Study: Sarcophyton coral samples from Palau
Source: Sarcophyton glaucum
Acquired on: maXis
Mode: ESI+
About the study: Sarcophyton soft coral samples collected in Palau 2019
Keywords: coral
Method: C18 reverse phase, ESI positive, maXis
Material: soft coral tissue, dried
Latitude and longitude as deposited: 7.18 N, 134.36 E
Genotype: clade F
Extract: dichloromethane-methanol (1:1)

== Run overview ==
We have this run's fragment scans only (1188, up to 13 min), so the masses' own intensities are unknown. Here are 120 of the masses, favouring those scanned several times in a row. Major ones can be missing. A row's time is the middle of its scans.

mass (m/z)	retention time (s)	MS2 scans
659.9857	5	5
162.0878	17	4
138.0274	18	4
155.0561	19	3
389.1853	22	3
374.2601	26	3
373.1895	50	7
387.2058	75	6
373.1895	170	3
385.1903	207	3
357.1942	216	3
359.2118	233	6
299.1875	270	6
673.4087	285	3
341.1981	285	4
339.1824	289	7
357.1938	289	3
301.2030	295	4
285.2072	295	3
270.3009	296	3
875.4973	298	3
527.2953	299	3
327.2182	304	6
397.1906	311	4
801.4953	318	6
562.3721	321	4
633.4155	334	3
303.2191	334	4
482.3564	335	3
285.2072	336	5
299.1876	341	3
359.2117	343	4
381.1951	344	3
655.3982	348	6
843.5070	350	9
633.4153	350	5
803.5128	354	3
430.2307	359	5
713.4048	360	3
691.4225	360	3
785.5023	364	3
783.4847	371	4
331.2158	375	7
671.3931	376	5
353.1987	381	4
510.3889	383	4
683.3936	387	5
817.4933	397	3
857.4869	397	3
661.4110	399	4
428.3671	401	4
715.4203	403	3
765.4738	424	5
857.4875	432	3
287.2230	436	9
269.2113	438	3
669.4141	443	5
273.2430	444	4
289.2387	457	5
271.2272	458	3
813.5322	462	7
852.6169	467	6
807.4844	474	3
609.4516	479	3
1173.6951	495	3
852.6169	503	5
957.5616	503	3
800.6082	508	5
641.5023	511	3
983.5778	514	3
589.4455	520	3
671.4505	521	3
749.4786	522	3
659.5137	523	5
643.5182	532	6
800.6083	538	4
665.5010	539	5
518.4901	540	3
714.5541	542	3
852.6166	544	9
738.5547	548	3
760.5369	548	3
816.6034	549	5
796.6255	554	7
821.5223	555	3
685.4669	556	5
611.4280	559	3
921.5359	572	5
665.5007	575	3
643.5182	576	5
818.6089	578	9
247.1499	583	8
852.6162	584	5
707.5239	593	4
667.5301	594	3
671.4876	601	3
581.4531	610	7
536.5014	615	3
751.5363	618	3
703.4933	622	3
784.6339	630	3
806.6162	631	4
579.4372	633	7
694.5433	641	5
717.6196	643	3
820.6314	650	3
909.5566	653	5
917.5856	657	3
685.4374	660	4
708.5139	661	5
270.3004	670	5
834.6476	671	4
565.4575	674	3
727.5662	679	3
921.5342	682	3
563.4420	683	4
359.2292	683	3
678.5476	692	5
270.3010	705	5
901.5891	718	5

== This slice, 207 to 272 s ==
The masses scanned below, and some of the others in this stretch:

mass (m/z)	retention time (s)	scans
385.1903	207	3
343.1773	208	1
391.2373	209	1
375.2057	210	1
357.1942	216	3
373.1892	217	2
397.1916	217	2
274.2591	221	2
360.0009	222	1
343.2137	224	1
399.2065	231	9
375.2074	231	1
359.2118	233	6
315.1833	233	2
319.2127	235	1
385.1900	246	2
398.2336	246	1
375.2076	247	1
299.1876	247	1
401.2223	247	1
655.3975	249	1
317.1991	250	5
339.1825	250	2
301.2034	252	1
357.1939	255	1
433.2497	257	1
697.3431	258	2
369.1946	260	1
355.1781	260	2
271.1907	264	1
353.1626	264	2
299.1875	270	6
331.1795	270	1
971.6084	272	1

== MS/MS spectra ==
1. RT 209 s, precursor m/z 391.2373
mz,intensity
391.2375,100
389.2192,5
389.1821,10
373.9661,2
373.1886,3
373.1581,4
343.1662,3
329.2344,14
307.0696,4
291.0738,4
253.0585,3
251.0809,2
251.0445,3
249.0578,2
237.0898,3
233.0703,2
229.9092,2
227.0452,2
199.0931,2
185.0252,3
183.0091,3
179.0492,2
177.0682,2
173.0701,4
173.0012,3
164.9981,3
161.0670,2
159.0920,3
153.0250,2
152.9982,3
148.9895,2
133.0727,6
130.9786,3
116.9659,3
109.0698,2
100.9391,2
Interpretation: Low-mass fragments fit 159.0920 C10H11N2+. Possible markers: 159.0920 (tryptophan immonium). Formula: undetermined. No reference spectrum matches.

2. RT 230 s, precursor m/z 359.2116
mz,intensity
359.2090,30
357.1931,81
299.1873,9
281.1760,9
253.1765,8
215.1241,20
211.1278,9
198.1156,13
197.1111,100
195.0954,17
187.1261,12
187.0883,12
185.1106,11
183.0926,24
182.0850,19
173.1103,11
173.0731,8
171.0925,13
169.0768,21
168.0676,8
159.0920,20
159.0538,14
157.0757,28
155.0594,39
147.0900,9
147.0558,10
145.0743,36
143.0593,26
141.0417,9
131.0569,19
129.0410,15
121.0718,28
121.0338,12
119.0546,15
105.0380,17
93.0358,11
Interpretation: Low-mass fragments fit 159.0920 C10H11N2+, 157.0757 C10H9N2+. Possible markers: 159.0920 (tryptophan immonium). Formula: undetermined. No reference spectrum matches.

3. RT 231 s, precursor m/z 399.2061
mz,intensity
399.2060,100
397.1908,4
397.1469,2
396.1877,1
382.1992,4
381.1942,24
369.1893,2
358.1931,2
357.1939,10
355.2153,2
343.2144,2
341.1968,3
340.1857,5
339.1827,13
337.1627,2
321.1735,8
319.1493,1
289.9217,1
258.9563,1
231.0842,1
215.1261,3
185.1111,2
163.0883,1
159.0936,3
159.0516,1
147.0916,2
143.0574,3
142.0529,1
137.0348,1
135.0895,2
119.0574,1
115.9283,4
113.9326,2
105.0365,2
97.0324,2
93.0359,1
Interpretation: Precursor loses H2O to 381.1942, C2H2O to 357.1939. Low-mass fragments fit 147.0916 C9H11N2+. Formula: undetermined. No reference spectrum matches.

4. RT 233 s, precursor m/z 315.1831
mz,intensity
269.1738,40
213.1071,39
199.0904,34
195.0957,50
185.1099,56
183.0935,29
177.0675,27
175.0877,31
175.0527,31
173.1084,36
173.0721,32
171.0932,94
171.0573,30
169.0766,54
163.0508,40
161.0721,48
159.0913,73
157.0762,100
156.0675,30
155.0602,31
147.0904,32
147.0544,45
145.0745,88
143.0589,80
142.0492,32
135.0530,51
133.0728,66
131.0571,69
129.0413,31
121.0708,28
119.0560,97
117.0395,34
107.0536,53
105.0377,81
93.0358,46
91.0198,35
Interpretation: Low-mass fragments fit 169.0766 C11H9N2+, 159.0913 C10H11N2+, 157.0762 C10H9N2+. Possible markers: 159.0913 (tryptophan immonium). Formula: undetermined. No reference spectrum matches.

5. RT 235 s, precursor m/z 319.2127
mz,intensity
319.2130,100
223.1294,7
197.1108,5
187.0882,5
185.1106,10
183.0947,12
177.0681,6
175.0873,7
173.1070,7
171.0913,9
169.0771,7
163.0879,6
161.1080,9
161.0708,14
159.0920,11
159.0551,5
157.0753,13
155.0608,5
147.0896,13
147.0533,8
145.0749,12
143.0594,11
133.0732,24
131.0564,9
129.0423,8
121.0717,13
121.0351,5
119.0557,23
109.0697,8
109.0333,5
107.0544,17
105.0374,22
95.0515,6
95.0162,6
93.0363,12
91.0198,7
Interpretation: Low-mass fragments fit 173.1070 C11H13N2+, 171.0913 C11H11N2+, 159.0920 C10H11N2+. Possible markers: 159.0920 (tryptophan immonium). Formula: undetermined. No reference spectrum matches.

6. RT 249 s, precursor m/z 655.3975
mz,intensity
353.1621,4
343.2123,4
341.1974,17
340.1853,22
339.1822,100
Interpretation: Composition C40H56NaO6+; not identified further.

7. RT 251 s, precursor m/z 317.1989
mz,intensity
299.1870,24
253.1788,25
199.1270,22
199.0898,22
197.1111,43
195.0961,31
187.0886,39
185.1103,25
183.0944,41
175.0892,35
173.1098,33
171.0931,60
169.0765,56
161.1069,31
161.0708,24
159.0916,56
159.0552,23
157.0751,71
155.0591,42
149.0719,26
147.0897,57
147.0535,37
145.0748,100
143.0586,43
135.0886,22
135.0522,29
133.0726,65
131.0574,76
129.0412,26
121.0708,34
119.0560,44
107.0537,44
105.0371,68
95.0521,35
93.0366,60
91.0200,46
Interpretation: Precursor loses H2O to 299.1870. Low-mass fragments fit 169.0765 C11H9N2+, 161.1069 C10H13N2+, 159.0916 C10H11N2+. Possible markers: 159.0916 (tryptophan immonium). Formula: undetermined. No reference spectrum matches.

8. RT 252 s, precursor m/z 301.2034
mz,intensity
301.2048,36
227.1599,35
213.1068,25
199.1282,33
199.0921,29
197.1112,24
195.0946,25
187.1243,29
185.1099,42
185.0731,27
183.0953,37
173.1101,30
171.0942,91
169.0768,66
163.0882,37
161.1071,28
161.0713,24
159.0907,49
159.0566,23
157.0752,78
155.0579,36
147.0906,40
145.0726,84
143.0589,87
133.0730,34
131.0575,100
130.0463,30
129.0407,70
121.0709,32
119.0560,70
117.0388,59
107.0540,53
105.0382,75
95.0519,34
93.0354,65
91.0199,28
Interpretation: Low-mass fragments fit 161.1071 C10H13N2+. Formula: undetermined. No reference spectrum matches.

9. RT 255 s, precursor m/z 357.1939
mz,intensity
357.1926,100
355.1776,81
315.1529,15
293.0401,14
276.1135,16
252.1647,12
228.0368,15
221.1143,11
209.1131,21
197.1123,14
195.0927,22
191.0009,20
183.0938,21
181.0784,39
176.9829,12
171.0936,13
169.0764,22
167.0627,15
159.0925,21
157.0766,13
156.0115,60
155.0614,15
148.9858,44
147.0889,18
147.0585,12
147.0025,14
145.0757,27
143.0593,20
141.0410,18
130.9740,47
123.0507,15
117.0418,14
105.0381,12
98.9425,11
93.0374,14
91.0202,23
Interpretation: Low-mass fragments fit 169.0764 C11H9N2+, 157.0766 C10H9N2+, 145.0757 C9H9N2+. Formula: undetermined. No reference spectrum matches.

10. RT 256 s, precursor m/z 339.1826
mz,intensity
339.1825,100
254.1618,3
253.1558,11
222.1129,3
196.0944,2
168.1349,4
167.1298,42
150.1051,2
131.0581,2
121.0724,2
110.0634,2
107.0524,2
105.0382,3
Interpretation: C19H23N4O2+; most likely C19H22N4O2 as [M+H]+. No structure assigned. This scan alone may not settle the call.
Candidates for C19H22N4O2 [M+H]+, with the chance of each: O=C(Nc1ccccc1N1CCC(O)CC1)c1ccnc(C2CC2)n1: 11% | none of these: 89%
Peak formulas, by exact mass: 339.1825: precursor | 167.1298: C8H15N4+

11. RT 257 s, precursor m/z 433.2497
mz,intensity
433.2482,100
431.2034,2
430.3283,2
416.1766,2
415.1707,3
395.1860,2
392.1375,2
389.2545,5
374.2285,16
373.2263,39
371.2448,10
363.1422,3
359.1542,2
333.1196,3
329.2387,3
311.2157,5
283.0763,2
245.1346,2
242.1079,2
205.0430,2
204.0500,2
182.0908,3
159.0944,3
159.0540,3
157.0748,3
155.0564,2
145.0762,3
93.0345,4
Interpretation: Tentative composition C27H33N2O3+.
Peak formulas, by exact mass: 433.2482: precursor | 373.2263: C25H29N2O+ (C2H4O2 lost) | 145.0762: C9H9N2+

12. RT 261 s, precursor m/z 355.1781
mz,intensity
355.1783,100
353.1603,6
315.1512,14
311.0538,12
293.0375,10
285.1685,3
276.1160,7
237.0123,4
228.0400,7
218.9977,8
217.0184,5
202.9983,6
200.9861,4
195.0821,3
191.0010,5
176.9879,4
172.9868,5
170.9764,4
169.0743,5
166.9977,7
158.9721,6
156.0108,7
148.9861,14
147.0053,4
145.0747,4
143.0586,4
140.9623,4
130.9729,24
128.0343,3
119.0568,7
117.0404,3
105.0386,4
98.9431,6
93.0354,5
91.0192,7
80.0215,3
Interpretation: Probably not a sample metabolite as such: calcium adduct ion, CaC15H32O5Na+.

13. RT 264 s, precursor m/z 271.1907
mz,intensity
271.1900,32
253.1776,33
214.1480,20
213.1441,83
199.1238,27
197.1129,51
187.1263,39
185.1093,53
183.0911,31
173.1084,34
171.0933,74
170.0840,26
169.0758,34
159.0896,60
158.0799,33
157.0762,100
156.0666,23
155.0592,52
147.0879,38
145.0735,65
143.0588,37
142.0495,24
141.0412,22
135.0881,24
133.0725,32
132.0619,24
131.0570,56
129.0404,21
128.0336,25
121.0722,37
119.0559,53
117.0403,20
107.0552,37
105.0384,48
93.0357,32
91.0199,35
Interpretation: Low-mass fragments fit 157.0762 C10H9N2+. Formula: undetermined. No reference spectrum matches.

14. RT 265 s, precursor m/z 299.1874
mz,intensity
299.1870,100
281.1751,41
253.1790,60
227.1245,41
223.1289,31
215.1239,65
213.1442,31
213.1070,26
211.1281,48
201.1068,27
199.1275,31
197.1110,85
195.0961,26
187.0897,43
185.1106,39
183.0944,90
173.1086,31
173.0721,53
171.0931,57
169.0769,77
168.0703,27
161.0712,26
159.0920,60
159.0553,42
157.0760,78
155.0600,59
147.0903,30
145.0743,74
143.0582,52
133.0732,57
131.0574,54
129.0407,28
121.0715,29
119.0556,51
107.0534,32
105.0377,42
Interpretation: Low-mass fragments fit 159.0920 C10H11N2+, 157.0760 C10H9N2+. Possible markers: 159.0920 (tryptophan immonium). Formula: undetermined. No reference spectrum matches.

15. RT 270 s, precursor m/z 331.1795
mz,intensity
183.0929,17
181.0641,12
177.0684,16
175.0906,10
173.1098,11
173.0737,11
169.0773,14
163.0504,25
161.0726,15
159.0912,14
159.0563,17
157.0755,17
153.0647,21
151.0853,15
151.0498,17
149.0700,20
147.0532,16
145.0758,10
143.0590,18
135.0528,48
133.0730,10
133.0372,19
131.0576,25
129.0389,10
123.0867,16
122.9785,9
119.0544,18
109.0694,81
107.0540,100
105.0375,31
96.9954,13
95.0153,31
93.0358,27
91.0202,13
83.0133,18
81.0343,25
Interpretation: Low-mass fragments fit 159.0912 C10H11N2+, 157.0755 C10H9N2+, 145.0758 C9H9N2+, 83.0133 C4H3O2+. Formula: undetermined. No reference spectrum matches.

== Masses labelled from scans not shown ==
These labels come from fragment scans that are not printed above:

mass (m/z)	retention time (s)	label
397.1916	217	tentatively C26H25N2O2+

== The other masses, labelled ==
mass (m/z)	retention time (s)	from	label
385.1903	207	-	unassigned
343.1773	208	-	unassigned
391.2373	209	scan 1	unassigned
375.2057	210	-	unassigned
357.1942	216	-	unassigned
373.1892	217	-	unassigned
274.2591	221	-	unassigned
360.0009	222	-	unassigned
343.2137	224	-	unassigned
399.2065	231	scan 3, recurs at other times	unassigned (perhaps background, or a peak's tail)
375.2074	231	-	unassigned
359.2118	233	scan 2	unassigned
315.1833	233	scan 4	unassigned
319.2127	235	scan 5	unassigned
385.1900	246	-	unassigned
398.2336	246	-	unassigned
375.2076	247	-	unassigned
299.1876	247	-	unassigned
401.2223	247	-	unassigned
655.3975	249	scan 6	probably C40H56NaO6+
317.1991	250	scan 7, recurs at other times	unassigned (perhaps background, or a peak's tail)
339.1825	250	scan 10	probably C19H22N4O2 [M+H]+
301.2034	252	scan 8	unassigned
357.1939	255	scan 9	unassigned
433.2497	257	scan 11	tentatively C27H33N2O3+
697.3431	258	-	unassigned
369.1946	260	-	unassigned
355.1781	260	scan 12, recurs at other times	probably a calcium adduct ion (perhaps background, or a peak's tail)
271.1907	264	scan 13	unassigned
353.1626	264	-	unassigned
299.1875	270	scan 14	unassigned
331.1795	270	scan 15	unassigned
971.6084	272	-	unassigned